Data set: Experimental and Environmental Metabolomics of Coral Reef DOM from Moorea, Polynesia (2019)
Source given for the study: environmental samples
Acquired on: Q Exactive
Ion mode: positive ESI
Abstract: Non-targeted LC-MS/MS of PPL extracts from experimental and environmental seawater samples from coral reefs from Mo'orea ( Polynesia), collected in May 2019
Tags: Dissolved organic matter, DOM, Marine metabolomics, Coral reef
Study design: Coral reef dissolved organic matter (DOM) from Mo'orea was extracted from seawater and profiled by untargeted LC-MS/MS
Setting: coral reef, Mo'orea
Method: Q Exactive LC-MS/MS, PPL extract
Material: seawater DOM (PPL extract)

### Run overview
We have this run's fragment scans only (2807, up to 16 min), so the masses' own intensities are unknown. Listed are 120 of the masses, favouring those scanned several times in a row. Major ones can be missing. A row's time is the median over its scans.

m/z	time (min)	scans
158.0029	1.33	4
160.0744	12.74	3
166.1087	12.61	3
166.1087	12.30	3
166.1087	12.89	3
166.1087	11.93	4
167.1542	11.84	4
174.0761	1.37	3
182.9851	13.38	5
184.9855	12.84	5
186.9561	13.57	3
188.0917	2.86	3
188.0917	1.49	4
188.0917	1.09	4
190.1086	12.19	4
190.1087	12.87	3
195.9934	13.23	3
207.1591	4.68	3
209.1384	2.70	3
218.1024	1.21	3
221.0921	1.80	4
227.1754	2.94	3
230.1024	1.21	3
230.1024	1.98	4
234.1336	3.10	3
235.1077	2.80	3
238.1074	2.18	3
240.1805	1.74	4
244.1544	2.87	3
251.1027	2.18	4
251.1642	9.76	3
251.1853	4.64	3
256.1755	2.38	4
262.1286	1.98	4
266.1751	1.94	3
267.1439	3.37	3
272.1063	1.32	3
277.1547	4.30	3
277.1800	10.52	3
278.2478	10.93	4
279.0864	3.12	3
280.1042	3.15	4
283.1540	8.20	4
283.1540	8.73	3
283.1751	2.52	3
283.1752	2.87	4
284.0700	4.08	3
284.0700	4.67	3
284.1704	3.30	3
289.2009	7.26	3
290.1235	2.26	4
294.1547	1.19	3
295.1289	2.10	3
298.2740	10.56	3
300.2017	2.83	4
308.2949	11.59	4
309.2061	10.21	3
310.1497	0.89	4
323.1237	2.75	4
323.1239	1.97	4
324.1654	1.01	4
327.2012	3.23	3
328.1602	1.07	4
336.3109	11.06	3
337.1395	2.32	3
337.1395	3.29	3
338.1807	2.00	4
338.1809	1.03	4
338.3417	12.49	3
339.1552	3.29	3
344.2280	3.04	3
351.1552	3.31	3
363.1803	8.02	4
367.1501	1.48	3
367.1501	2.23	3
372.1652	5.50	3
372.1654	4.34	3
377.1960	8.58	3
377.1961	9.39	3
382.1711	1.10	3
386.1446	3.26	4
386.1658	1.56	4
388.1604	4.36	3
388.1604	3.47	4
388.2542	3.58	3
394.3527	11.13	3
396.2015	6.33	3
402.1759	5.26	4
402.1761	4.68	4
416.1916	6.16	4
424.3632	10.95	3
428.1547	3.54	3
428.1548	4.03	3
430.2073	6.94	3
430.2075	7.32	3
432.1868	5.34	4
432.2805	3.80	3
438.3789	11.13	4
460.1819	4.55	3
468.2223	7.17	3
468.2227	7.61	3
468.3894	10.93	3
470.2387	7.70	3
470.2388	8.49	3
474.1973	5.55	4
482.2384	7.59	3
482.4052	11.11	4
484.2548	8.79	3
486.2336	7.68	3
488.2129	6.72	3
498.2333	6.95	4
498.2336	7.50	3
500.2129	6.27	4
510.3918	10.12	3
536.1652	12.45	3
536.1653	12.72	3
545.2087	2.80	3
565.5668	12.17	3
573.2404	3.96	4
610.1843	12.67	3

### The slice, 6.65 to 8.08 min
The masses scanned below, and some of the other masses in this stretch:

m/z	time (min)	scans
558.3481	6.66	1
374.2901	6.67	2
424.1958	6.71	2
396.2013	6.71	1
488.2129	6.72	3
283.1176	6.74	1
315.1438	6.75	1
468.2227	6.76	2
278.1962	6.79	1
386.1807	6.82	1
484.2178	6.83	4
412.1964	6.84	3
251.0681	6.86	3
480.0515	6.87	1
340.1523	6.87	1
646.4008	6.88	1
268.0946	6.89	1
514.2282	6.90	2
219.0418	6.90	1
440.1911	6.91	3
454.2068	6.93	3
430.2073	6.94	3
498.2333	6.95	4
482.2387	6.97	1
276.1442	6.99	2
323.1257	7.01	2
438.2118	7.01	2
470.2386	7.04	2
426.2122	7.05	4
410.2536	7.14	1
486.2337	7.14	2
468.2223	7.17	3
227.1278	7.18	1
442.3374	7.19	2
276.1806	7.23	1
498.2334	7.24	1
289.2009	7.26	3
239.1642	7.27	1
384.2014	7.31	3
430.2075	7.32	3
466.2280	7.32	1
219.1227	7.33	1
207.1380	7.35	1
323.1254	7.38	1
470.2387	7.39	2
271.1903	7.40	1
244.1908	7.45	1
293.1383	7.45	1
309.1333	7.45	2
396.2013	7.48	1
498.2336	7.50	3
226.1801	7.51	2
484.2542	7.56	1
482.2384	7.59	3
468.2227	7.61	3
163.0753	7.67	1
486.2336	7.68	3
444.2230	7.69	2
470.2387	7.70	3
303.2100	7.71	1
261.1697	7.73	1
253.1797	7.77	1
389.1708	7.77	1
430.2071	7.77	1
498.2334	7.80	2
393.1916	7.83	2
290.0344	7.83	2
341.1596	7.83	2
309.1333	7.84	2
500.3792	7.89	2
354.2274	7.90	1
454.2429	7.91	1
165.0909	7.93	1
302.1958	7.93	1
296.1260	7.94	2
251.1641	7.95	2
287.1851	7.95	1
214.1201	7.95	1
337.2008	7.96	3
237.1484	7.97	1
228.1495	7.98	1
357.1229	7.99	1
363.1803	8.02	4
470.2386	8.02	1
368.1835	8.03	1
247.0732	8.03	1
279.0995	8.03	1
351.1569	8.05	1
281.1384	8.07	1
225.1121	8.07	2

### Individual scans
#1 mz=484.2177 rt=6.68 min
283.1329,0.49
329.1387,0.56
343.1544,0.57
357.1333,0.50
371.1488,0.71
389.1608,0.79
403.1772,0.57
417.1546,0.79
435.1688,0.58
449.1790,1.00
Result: Fragment formulas: 417.1546 C22H25O8+, 389.1608 C21H25O7+, 371.1488 C21H23O6+. Ion C23H34NO10+, likely [M+NH4]+ of C23H30O10; structure open.

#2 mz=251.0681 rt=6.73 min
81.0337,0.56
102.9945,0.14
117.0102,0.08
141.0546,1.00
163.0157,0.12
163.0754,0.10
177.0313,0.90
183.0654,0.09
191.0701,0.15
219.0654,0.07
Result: Best ion formula, uncertain: C11H16KO4+. Another ion of the same compound would help confirm this.

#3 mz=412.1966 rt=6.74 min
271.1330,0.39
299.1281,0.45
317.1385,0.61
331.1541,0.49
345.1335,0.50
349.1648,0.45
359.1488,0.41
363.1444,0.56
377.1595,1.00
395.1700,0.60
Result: Assigned ions: 395.1700 C20H27O8+, 377.1595 C20H25O7+, 363.1444 C19H23O7+, 345.1335 C19H21O6+, 331.1541 C19H23O5+, 317.1385 C18H21O5+. Ion C20H30NO8+, likely [M+NH4]+ of C20H26O8; structure open.

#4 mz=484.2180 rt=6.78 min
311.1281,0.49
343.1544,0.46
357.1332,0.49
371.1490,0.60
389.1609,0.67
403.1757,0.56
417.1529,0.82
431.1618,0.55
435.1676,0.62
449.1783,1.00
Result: Peaks explained: 403.1757 C22H27O7+, 371.1490 C21H23O6+. Ion C23H34NO10+, likely [M+NH4]+ of C23H30O10; structure open.

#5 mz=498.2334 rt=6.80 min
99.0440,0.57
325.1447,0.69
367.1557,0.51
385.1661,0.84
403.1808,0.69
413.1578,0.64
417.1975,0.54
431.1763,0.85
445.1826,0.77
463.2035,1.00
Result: The ion is C24H36NO10+.

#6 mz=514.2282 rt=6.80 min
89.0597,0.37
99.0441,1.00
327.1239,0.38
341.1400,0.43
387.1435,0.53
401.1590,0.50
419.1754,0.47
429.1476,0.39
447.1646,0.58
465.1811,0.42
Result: Assigned ions: 447.1646 C23H27O9+, 401.1590 C22H25O7+, 387.1435 C21H23O7+, 99.0441 C5H7O2+, 89.0597 C4H9O2+. Ion C24H36NO11+, likely [M+NH4]+ of C24H32O11; structure open.

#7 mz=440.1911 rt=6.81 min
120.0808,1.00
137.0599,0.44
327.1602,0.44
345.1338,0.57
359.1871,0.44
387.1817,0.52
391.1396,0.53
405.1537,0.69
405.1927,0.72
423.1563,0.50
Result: Mass differences fit H2O + NH3 to 405.1537. Fragment formulas: 405.1537 C21H25O8+, 345.1338 C19H21O6+. Best ion formula, uncertain: C21H30NO9+.

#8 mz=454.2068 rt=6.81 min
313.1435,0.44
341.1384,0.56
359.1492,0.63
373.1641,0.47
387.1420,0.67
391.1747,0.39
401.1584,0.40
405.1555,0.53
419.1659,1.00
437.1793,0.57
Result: Fragments: 405.1555 C21H25O8+, 391.1747 C21H27O7+, 373.1641 C21H25O6+, 359.1492 C20H23O6+, 341.1384 C20H21O5+, 313.1435 C19H21O4+. Ion C22H32NO9+, likely [M+NH4]+ of C22H28O9; structure open.

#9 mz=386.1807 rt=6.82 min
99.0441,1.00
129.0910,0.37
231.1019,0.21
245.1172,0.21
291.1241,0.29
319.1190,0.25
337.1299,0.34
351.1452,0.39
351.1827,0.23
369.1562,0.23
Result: Fragments: 245.1172 C15H17O3+, 129.0910 C7H13O2+, 99.0441 C5H7O2+. Ion C18H28NO8+, likely [M+NH4]+ of C18H24O8; structure open.

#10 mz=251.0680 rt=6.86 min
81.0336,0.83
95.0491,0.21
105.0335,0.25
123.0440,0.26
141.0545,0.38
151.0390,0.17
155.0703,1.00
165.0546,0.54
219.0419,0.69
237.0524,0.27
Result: Mass differences fit CH4O to 219.0419. Fragment formulas: 219.0419 C9H12ClO4+, 165.0546 C9H9O3+, 155.0703 C8H11O3+, 81.0336 C5H5O+. Ion C10H16ClO5+, likely [M+H]+ of C10H15ClO5; structure open.

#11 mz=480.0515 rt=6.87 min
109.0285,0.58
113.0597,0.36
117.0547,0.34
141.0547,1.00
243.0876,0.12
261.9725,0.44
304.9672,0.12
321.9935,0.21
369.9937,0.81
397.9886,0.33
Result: Low-mass fragments fit 141.0547 C7H9O3+, 117.0547 C5H9O3+, 113.0597 C6H9O2+, 109.0285 C6H5O2+. Formula: undetermined. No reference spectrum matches.

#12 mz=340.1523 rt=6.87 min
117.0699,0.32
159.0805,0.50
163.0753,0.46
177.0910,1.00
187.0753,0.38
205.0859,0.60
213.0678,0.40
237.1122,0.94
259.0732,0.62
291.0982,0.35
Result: Assigned product ions: 259.0732 C12H16ClO4+, 177.0910 C11H13O2+, 163.0753 C10H11O2+, 159.0805 C11H11O+. Best ion formula, uncertain: C14H27ClNO6+.

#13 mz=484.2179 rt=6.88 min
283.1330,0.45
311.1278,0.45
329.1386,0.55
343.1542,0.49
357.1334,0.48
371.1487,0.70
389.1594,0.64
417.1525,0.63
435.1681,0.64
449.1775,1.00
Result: Fragment formulas: 389.1594 C21H25O7+, 371.1487 C21H23O6+, 357.1334 C20H21O6+, 343.1542 C20H23O5+. The ion is C23H34NO10+.

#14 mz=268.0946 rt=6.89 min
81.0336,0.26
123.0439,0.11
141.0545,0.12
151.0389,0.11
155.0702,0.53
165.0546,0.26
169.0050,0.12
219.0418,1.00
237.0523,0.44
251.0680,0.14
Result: Appears at about the same time as scan 10, and the two masses fit one molecule, C10H15ClO5, as [M+H]+ there and [M+NH4]+ here. Without that clue: Mass differences fit NH3 to 251.0680, CH5N to 237.0523. Best ion formula, uncertain: C11H19KNO4+. Another ion of the same compound would help confirm this.

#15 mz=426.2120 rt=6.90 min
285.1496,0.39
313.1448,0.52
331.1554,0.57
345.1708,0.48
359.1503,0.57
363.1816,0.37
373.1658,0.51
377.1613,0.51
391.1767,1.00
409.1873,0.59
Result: Fragments: 373.1658 C21H25O6+, 345.1708 C20H25O5+, 285.1496 C18H21O3+. Ion C21H32NO8+, likely [M+NH4]+ of C21H28O8; structure open.

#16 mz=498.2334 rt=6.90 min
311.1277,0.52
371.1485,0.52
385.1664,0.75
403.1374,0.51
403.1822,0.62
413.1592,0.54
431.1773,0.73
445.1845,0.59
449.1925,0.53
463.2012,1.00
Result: Fragment formulas: 413.1592 C23H25O7+, 371.1485 C21H23O6+. The ion is C24H36NO10+.

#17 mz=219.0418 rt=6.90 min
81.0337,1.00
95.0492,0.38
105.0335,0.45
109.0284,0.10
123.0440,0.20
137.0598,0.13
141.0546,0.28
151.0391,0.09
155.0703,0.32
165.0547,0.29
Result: Fragment formulas: 105.0335 C7H5O+, 95.0492 C6H7O+, 81.0337 C5H5O+. Best ion formula, uncertain: C9H12ClO4+.

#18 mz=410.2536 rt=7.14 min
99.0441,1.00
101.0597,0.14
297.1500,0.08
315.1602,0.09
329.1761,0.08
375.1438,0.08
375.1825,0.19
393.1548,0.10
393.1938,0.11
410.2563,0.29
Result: Fragment formulas: 315.1602 C19H23O4+, 101.0597 C5H9O2+, 99.0441 C5H7O2+. Best ion formula, uncertain: C22H36NO6+.

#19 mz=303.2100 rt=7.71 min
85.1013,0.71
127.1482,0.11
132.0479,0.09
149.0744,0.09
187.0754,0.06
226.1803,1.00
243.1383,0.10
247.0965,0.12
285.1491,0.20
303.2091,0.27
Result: Low-mass fragments fit 127.1482 C9H19+, 85.1013 C6H13+. Formula: undetermined. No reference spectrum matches.

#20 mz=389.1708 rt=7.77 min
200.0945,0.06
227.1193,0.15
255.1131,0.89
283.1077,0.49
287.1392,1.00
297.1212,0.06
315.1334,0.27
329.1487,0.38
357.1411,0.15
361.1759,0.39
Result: Assigned product ions: 287.1392 C16H19N2O3+, 283.1077 C16H15N2O3+, 255.1131 C15H15N2O2+. Ion C20H25N2O6+, likely [M+H]+ of C20H24N2O6; structure open.

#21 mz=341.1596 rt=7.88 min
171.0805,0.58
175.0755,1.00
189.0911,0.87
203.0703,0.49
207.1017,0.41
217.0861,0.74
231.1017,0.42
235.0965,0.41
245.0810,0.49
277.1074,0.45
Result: Fragment formulas: 277.1074 C15H17O5+, 245.0810 C14H13O4+, 231.1017 C14H15O3+, 189.0911 C12H13O2+, 175.0755 C11H11O2+, 171.0805 C12H11O+. The ion is C17H25O7+.

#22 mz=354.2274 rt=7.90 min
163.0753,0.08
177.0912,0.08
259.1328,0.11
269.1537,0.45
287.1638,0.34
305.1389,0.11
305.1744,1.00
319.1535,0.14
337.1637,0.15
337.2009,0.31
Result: Assigned ions: 305.1744 C18H25O4+, 287.1638 C18H23O3+, 269.1537 C18H21O2+. Ion C19H32NO5+, likely [M+NH4]+ of C19H28O5; structure open.

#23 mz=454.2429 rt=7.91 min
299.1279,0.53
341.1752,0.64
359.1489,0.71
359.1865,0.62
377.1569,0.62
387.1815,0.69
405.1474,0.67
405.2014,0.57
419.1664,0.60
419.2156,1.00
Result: Assigned ions: 387.1815 C22H27O6+, 359.1489 C20H23O6+. The ion is C23H36NO8+.

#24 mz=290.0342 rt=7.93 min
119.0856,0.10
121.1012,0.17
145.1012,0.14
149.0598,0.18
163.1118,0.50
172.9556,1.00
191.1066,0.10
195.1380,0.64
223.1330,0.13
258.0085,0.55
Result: Assigned ions: 258.0085 C11H10Cl2NO2+, 172.9556 C7H3Cl2O+, 149.0598 C9H9O2+, 121.1012 C9H13+. Ion C12H14Cl2NO3+, likely [M+H]+ of C12H13Cl2NO3; structure open.

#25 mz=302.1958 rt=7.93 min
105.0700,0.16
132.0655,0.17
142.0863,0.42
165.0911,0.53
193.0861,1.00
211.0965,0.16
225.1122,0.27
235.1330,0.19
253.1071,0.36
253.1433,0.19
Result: Best ion formula, uncertain: C15H28NO5+. A better scan would help confirm this.

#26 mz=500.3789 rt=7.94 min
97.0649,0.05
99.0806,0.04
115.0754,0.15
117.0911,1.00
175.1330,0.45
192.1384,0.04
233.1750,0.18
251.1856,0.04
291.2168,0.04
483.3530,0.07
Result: Assigned ions: 233.1750 C12H25O4+, 175.1330 C9H19O3+, 117.0911 C6H13O2+. [M+NH4]+ of C24H50O9, probably PPG (8), CC(O)COC(C)COC(C)COC(C)COC(C)COC(C)COC(C)COC(C)CO. Class: Organooxygen compounds.
Possible structures for C24H50O9 [M+NH4]+ (probability): PPG (8), CC(O)COC(C)COC(C)COC(C)COC(C)COC(C)COC(C)COC(C)CO: 0.74; OCCCOCCCOCCCOCCCOCCCOCCCOCCCOCCCO: 0.05; CC(O)COC(C)COC(C)COC(C)COCC(C)OCC(C)OCC(C)OCC(C)O: 0.04; something else: 0.17

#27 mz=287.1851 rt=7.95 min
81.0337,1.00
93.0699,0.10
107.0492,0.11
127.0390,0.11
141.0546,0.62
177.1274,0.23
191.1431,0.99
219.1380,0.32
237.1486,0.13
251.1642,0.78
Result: The ion is C15H27O5+. Another ion of the same compound would help confirm this.

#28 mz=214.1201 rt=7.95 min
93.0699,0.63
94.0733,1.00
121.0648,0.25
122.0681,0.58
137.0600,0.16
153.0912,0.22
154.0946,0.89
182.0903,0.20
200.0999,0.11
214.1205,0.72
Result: Best ion formula, uncertain: C12H17NNaO+. A better scan would help confirm this. Some main peaks are unassigned, so the spectrum may be mixed.

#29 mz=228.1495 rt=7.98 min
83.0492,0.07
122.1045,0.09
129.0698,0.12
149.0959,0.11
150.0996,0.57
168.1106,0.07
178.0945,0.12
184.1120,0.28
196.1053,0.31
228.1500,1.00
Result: Best ion formula, uncertain: C14H18N3+. A better scan would help confirm this.

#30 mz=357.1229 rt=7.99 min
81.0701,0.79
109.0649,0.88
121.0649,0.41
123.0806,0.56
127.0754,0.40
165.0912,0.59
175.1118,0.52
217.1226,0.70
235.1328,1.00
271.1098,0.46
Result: Low-mass fragments fit 165.0912 C10H13O2+, 123.0806 C8H11O+, 121.0649 C8H9O+, 109.0649 C7H9O+, 81.0701 C6H9+. Formula: undetermined. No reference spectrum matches.

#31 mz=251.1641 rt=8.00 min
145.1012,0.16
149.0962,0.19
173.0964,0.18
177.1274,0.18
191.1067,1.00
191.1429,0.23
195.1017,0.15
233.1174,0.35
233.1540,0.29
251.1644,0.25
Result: Assigned product ions: 233.1540 C15H21O2+, 191.1429 C13H19O+, 191.1067 C12H15O2+, 149.0962 C10H13O+. The ion is C15H23O3+.

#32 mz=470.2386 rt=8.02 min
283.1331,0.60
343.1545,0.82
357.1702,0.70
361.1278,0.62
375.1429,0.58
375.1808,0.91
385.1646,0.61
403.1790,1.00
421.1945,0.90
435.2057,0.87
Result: Assigned product ions: 375.1808 C21H27O6+, 357.1702 C21H25O5+, 343.1545 C20H23O5+. Ion C23H36NO9+, likely [M+NH4]+ of C23H32O9; structure open.

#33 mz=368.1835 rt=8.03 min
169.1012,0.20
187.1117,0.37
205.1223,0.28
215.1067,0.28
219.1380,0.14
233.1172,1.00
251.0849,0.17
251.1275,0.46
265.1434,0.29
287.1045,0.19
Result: Likely calcium adduct ion: CaC14H31N3O4Na+.

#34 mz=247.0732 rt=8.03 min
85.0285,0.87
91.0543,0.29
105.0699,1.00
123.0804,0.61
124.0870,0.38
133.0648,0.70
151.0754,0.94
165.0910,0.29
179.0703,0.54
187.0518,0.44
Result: Mass differences fit C2H4O2 to 187.0518. Peaks explained: 179.0703 C10H11O3+, 151.0754 C9H11O2+, 133.0648 C9H9O+, 123.0804 C8H11O+, 105.0699 C8H9+, 85.0285 C4H5O2+. Ion C11H16ClO4+, likely [M+H]+ of C11H15ClO4; structure open.

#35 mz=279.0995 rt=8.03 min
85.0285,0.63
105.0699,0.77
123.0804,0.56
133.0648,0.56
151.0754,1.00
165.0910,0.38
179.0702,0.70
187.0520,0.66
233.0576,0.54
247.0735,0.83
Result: Mass differences fit CH4O to 247.0735, C2H6O to 233.0576. Best ion formula, uncertain: C13H20KO4+. Another ion of the same compound would help confirm this.

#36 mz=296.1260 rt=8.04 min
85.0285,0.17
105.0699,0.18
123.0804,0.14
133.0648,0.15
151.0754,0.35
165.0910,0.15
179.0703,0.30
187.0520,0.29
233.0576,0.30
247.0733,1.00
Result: Fragments: 247.0733 C11H16ClO4+, 233.0576 C10H14ClO4+, 151.0754 C9H11O2+. Best ion formula, uncertain: C12H23ClNO5+.

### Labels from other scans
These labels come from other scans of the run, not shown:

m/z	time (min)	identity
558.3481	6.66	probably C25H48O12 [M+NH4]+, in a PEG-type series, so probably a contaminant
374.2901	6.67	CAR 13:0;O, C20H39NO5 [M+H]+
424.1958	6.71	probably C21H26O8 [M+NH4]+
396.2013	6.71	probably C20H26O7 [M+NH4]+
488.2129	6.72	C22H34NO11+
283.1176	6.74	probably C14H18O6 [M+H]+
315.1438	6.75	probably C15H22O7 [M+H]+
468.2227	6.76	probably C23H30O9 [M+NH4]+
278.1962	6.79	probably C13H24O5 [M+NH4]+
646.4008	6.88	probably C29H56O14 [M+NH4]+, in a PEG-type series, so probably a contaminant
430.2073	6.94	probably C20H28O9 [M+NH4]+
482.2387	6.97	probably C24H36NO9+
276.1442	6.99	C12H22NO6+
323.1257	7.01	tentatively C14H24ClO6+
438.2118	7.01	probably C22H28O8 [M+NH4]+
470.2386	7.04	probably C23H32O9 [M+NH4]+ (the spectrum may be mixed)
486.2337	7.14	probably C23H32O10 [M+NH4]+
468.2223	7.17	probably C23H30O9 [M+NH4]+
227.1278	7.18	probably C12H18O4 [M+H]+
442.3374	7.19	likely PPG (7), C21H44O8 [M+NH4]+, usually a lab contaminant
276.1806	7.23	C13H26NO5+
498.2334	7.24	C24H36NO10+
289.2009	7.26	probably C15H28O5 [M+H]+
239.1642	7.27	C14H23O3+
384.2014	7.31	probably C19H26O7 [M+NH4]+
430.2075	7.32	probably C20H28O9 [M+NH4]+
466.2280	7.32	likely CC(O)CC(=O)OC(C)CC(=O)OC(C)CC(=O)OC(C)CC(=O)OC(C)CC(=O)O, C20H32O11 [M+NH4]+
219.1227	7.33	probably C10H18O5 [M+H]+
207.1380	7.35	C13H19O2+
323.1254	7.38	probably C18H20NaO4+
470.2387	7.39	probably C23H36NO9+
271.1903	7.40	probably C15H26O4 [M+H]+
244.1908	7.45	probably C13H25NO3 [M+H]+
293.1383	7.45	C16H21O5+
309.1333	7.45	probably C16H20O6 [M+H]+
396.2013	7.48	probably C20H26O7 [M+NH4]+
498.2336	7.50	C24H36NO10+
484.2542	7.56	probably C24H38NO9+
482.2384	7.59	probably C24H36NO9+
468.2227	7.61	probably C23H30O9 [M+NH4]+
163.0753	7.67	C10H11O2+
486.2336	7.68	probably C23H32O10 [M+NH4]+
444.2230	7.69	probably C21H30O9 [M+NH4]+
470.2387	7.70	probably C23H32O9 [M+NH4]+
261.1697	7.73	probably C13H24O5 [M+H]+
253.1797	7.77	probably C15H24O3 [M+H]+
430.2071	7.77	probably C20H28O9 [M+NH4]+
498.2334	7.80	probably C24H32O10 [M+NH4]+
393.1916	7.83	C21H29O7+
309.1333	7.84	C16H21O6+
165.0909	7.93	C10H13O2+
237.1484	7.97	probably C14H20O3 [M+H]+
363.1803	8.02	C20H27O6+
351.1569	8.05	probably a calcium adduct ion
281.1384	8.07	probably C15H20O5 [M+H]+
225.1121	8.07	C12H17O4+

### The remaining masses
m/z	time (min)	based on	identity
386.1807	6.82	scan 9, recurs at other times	probably C18H24O8 [M+NH4]+ (perhaps background, or a peak's tail)
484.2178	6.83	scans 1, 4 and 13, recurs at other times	probably C23H30O10 [M+NH4]+ (perhaps background, or a peak's tail)
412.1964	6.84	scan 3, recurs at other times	probably C20H26O8 [M+NH4]+ (perhaps background, or a peak's tail)
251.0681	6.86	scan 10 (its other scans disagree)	probably C10H15ClO5 [M+H]+
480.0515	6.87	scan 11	unlabelled
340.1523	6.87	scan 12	tentatively C14H27ClNO6+
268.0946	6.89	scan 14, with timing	tentatively C11H19KNO4+, though it may just be [M+NH4]+ of the molecule that gives 251.0681 (C10H15ClO5)
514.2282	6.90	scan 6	probably C24H32O11 [M+NH4]+
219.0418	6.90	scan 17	tentatively C9H12ClO4+
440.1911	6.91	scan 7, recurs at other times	tentatively C21H30NO9+ (perhaps background, or a peak's tail)
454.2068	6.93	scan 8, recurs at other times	probably C22H28O9 [M+NH4]+ (perhaps background, or a peak's tail)
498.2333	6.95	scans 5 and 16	probably C24H36NO10+
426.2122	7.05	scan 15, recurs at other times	probably C21H28O8 [M+NH4]+ (perhaps background, or a peak's tail)
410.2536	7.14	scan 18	tentatively C22H36NO6+
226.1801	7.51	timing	probably [M+H-H2O]+ of the molecule that gives 244.1908 (C13H25NO3)
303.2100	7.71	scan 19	unlabelled
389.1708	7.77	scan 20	probably C20H24N2O6 [M+H]+
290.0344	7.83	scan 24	probably C12H13Cl2NO3 [M+H]+
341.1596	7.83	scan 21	C17H25O7+
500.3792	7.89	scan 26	likely PPG (8), C24H50O9 [M+NH4]+, usually a lab contaminant
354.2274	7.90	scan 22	probably C19H28O5 [M+NH4]+
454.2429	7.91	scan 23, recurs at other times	probably C23H36NO8+ (perhaps background, or a peak's tail)
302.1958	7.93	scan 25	tentatively C15H28NO5+
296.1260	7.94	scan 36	tentatively C12H23ClNO5+
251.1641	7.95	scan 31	C15H23O3+
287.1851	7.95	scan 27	probably C15H27O5+
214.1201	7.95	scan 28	tentatively C12H17NNaO+ (the spectrum may be mixed)
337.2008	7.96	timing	probably [M+H]+ of the molecule that gives 354.2274 (C19H28O5)
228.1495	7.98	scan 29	tentatively C14H18N3+
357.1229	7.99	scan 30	unlabelled
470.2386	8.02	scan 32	probably C23H32O9 [M+NH4]+
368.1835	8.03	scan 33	probably a calcium adduct ion
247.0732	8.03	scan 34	probably C11H15ClO4 [M+H]+
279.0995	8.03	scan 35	tentatively C13H20KO4+

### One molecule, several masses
- At 7.45 min, 2 masses probably come from one molecule, C13H25NO3: 244.1908 [M+H]+ and 226.1801 [M+H-H2O]+.
- At 7.90 min, 2 masses probably come from one molecule, C19H28O5: 354.2274 [M+NH4]+ and 337.2008 [M+H]+.